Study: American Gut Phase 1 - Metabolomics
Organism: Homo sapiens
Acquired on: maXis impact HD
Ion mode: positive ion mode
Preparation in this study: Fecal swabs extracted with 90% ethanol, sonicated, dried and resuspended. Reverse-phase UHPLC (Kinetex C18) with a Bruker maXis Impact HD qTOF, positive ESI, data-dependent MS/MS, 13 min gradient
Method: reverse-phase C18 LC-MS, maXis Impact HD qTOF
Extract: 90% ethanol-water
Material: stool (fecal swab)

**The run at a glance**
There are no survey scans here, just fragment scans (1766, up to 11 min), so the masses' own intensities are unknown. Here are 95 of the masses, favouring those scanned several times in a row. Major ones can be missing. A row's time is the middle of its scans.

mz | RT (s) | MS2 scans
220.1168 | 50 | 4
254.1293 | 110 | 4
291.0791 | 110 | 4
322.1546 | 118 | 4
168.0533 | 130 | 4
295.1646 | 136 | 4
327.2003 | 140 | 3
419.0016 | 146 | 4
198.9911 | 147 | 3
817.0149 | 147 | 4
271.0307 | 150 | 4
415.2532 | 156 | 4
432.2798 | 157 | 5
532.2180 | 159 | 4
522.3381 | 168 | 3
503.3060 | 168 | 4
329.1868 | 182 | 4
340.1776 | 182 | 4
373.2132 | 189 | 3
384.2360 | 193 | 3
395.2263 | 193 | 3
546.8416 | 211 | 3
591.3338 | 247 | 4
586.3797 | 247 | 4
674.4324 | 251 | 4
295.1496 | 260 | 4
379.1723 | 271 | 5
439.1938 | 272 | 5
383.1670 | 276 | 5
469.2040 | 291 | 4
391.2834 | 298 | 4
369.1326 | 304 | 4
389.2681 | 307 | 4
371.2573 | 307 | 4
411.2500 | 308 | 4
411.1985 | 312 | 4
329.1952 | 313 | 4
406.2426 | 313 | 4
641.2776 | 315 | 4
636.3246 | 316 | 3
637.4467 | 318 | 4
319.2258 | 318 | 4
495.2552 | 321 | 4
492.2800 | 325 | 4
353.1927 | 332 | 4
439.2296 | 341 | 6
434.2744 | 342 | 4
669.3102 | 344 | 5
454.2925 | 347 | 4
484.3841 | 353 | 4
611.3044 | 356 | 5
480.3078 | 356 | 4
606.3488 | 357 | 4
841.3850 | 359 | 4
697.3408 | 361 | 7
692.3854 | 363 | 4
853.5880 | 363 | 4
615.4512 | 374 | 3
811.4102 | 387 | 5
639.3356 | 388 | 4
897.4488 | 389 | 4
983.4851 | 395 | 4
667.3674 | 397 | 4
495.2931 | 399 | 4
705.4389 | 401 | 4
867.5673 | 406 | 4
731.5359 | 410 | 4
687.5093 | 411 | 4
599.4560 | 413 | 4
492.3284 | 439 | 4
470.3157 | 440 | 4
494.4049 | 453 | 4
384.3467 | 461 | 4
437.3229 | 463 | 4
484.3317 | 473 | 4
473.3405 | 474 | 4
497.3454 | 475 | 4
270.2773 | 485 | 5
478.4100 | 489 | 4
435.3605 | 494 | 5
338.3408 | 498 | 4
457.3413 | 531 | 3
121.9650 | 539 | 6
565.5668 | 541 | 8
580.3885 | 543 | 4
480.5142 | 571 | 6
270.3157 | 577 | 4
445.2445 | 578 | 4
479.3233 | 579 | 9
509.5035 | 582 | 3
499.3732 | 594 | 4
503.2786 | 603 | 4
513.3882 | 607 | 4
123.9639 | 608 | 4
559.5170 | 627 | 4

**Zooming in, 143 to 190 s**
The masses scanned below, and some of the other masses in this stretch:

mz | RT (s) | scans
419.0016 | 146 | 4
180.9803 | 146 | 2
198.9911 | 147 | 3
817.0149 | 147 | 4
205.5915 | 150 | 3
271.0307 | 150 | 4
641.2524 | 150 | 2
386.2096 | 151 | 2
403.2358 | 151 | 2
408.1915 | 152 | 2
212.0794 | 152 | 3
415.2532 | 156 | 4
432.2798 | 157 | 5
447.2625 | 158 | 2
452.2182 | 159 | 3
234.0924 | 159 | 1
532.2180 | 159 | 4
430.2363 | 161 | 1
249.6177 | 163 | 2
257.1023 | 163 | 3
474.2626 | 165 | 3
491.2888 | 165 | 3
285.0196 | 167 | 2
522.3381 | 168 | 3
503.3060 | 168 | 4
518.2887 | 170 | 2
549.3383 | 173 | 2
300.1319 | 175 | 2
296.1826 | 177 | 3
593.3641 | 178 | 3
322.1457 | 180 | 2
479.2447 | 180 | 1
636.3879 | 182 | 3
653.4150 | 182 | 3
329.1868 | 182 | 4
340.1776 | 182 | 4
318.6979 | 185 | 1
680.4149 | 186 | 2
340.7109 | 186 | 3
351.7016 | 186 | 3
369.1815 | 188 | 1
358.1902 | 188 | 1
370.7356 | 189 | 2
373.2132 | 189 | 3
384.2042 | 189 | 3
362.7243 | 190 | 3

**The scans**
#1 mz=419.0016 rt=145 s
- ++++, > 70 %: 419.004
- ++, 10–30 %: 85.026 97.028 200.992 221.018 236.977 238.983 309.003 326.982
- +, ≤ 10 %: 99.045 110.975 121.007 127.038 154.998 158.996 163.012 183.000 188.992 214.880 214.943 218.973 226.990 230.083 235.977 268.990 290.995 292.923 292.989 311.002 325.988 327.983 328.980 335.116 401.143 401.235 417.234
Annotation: Best ion formula, uncertain: C12H19Cl3NaO8+. This scan alone may not settle the call.
Annotated peaks:
  419.004 = C12H19Cl3NaO8+ precursor
  328.980 = C8H12Cl2NaO8+
  325.988 = C12H13Cl3O4+•
  290.995 = C9H14Cl3O4+
  268.990 = C10H12Cl3O2+
  238.983 = C6H10Cl2NaO4+
  236.977 = C5H7ClNaO7+
  221.018 = C6H11ClNaO5+
  200.992 = C6H7ClNaO4+
  188.992 = C5H7ClNaO4+
  163.012 = C4H9ClNaO3+
  127.038 = C6H7O3+
  97.028 = C5H5O2+
  85.026 = C2H6NaO2+
Ranked candidates for C12H19Cl3O8 [M+Na]+:
  Sucralose, OCC1OC(OC2(CCl)OC(CCl)C(O)C2O)C(O)C(O)C1Cl, p=0.18
  OCC1OC(CCl)(OC2OC(CCl)C(Cl)C(O)C2O)C(O)C1O, p=0.09
  OC1C(CCl)OC(OC2(CCl)OC(CCl)C(O)C2O)C(O)C1O, p=0.06
  OCC1(OC2OC(CCl)C(Cl)C(O)C2O)OC(CCl)C(O)C1O, p=0.04
  CC1(OC2OC(CO)C(Cl)C(O)C2O)OC(C(Cl)Cl)C(O)C1O, p=0.03
  not listed, p=0.60

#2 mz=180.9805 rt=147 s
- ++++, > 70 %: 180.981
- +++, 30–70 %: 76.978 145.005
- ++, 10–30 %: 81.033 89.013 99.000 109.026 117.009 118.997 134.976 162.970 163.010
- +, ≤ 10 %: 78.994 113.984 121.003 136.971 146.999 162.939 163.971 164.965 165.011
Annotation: Best ion formula, uncertain: C6H7Cl2O2+. This scan alone may not settle the call.
Annotated peaks:
  180.981 = C6H7Cl2O2+ precursor
  162.970 = C6H5Cl2O+
  145.005 = C6H6ClO2+
  134.976 = C5H5Cl2+
  117.009 = C5H6ClO+
  99.000 = C5H4Cl+
  81.033 = C5H5O+
  78.994 = C2H4ClO+
  76.978 = C2H2ClO+
Ranked candidates for C6H6Cl2O2 [M+H]+:
  1,6-dichlorohex-3-ene-2,5-dione, O=C(C=CC(=O)CCl)CCl, p=0.17
  not listed, p=0.83

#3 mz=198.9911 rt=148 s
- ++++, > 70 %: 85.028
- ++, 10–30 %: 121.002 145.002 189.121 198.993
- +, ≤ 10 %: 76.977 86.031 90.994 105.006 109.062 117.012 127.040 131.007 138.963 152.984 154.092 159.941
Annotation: Best ion formula, uncertain: C6H9Cl2O3+. May be an in-source fragment.
Annotated peaks:
  198.993 = C6H9Cl2O3+ precursor
  90.994 = C3H4ClO+
  85.028 = C4H5O2+

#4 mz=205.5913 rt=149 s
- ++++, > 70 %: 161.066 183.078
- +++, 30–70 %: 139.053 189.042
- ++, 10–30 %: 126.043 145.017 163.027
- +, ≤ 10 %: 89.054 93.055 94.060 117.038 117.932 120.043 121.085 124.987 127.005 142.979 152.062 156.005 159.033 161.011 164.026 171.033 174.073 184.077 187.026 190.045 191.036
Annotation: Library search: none. No confident formula.

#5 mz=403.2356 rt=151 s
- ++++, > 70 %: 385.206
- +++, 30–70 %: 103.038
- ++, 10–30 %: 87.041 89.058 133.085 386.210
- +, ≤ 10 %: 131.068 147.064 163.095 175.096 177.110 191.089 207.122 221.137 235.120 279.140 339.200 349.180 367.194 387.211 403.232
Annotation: Reads as magnesium adduct ion (MgC14H36N4O6Na+).

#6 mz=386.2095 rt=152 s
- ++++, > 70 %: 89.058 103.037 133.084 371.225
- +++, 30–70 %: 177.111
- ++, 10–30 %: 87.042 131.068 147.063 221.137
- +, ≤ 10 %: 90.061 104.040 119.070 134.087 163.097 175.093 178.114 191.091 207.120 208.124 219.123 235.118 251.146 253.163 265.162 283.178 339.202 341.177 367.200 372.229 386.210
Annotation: Reads as magnesium adduct ion (MgC13H34N2O9+).

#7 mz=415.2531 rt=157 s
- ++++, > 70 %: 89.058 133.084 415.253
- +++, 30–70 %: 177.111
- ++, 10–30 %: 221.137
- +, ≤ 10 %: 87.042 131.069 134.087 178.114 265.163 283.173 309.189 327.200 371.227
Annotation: The ion is C18H39O10+. This scan alone may not settle the call. Much of the strong signal is not assigned to this ion.

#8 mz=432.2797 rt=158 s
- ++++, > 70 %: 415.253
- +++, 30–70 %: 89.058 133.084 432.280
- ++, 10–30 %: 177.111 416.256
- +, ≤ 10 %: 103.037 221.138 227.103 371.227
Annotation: Tentatively Nonaethylene glycol, OCCOCCOCCOCCOCCOCCOCCOCCOCCO (C18H38O10, [M+NH4]+). This ion alone may not settle the call.
Annotated peaks:
  432.280 = C18H42NO10+ precursor
  415.253 = C18H39O10+
  221.138 = C10H21O5+
  177.111 = C8H17O4+

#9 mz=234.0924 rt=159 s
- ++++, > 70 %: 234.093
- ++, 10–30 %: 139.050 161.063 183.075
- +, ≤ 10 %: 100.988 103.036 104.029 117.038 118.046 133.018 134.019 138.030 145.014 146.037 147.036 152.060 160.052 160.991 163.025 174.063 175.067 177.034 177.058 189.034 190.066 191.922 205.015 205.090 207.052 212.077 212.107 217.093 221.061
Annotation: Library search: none. No confident formula. Mass differences fit C2H7N to 189.034.

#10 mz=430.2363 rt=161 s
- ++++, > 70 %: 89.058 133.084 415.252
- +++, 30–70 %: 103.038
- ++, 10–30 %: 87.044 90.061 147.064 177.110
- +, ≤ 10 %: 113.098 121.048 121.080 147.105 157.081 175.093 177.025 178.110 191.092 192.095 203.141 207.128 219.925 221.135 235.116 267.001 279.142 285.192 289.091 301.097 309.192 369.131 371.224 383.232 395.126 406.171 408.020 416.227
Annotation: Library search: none. No confident formula. Low-mass fragments fit 103.038 C4H7O3+, 87.044 C4H7O2+.

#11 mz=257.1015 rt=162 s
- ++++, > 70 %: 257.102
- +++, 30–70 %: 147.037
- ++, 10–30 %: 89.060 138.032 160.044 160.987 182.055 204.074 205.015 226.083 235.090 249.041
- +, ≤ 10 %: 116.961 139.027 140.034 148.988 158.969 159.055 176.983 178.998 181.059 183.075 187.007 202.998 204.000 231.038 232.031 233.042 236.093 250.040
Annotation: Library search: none. No confident formula. Low-mass fragments fit 89.060 C4H9O2+.

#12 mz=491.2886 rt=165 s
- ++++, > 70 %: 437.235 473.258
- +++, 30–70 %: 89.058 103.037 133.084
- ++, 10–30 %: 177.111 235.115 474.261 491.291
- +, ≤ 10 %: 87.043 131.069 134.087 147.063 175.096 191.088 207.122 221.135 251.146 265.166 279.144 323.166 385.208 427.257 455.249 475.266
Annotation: Best ion formula, uncertain: C28H44O5P+. This spectrum alone may not be enough to confirm it. Much of the strong signal is not assigned to this ion.

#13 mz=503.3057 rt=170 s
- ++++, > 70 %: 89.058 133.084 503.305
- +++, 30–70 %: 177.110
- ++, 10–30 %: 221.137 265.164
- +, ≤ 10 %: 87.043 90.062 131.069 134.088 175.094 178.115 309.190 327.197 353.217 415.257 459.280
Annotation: The ion is C22H47O12+. This scan alone may not settle the call. Much of the strong signal is not assigned to this ion.

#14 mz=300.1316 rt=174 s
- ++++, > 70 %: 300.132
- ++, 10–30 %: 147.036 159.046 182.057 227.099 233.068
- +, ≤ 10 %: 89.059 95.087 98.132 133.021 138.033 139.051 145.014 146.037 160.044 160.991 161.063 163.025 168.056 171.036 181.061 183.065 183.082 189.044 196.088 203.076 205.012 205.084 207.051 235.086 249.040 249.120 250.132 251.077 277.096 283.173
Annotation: Best ion formula, uncertain: C11H19ClN7O+. This scan alone may not settle the call.

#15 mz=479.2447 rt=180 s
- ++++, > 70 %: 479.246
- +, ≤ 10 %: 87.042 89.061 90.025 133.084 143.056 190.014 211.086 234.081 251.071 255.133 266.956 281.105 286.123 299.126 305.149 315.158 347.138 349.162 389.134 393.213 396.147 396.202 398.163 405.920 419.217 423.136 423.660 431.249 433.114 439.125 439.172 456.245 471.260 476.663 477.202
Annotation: Best ion formula, uncertain: C20H40NaO11+. This ion alone may not settle the call.

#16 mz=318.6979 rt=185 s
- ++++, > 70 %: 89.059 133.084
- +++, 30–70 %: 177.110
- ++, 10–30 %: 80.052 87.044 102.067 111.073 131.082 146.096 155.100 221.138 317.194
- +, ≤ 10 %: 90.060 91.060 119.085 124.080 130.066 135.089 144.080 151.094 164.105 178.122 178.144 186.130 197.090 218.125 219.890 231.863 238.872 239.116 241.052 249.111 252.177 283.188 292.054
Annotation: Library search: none. No confident formula. Low-mass fragments fit 89.059 C4H9O2+, 87.044 C4H7O2+.

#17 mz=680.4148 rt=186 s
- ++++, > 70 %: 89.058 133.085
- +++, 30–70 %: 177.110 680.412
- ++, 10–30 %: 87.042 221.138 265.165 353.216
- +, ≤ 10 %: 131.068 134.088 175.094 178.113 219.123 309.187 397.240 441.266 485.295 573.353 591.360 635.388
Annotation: Best ion formula, uncertain: C30H63O16+. What was isolated is the M+1 isotope of that ion.

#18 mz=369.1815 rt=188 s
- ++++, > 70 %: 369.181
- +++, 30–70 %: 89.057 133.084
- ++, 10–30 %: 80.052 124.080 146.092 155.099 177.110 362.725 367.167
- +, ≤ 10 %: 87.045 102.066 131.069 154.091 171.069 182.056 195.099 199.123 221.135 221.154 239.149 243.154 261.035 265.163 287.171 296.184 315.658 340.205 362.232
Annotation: Best ion formula, uncertain: C21H25N2O4+. This scan alone may not settle the call. Much of the strong signal is not assigned to this ion.

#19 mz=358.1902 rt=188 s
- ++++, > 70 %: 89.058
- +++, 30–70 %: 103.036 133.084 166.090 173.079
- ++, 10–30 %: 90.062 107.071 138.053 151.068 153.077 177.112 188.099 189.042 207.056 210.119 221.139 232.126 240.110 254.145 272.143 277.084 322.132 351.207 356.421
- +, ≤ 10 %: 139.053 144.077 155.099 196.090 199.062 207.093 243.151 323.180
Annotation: Reads as magnesium adduct ion (MgC10H30N4O8+).

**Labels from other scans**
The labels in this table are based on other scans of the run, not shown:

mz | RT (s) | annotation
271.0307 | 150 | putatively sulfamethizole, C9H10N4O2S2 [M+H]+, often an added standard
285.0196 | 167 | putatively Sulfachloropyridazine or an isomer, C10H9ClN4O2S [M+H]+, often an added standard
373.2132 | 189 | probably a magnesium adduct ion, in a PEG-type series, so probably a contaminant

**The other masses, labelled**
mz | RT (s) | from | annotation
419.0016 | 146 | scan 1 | tentatively C12H19Cl3NaO8+
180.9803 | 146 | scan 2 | tentatively C6H7Cl2O2+
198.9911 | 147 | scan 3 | tentatively C6H9Cl2O3+
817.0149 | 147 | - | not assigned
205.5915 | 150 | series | likely a PEG-type polymer or detergent, in a series 44.026 Da apart in neutral mass
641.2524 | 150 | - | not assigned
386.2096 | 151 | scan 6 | probably a magnesium adduct ion, in a PEG-type series, so probably a contaminant
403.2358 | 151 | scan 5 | probably a magnesium adduct ion, in a PEG-type series, so probably a contaminant
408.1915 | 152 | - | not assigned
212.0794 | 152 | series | likely a PEG-type polymer or detergent, in a series 44.026 Da apart in neutral mass
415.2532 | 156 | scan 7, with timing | probably [M+H]+ of the molecule that gives 432.2798 (tentatively Nonaethylene glycol), usually a lab contaminant
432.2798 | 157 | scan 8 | tentatively Nonaethylene glycol, C18H38O10 [M+NH4]+, usually a lab contaminant
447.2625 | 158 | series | likely a PEG-type polymer or detergent, in a series 44.026 Da apart in neutral mass
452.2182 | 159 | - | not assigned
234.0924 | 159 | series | likely a PEG-type polymer or detergent, in a series 44.026 Da apart in neutral mass
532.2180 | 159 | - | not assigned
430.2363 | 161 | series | likely a PEG-type polymer or detergent, in a series 44.026 Da apart in neutral mass
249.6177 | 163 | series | likely a PEG-type polymer or detergent, in a series 44.026 Da apart in neutral mass
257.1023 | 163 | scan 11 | not assigned
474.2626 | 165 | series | likely a PEG-type polymer or detergent, in a series 44.026 Da apart in neutral mass
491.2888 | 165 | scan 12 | tentatively C28H44O5P+ (the spectrum may be mixed), in a PEG-type series, so probably a contaminant
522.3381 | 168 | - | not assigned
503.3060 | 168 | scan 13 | probably C22H47O12+ (the spectrum may be mixed)
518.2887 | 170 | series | likely a PEG-type polymer or detergent, in a series 44.026 Da apart in neutral mass
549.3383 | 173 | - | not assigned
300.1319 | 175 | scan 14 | tentatively C11H19ClN7O+
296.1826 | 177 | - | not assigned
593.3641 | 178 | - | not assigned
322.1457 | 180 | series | likely a PEG-type polymer or detergent, in a series 44.026 Da apart in neutral mass
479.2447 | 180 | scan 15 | tentatively C20H40NaO11+
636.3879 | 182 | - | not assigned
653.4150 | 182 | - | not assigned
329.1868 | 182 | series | likely a PEG-type polymer or detergent, in a series 44.026 Da apart in neutral mass
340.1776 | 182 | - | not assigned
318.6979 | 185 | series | likely a PEG-type polymer or detergent, in a series 44.026 Da apart in neutral mass
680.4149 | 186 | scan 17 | perhaps an isotope peak of C30H63O16+
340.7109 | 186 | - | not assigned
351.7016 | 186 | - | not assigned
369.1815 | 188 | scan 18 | tentatively C21H25N2O4+ (the spectrum may be mixed)
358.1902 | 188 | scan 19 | probably a magnesium adduct ion
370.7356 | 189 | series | likely a PEG-type polymer or detergent, in a series 44.026 Da apart in neutral mass
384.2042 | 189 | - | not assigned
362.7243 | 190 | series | likely a PEG-type polymer or detergent, in a series 44.026 Da apart in neutral mass

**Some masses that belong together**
- At 157 s, 2 masses probably come from one molecule, tentatively Nonaethylene glycol (C18H38O10), usually a lab contaminant: 432.2798 [M+NH4]+ and 415.2532 [M+H]+.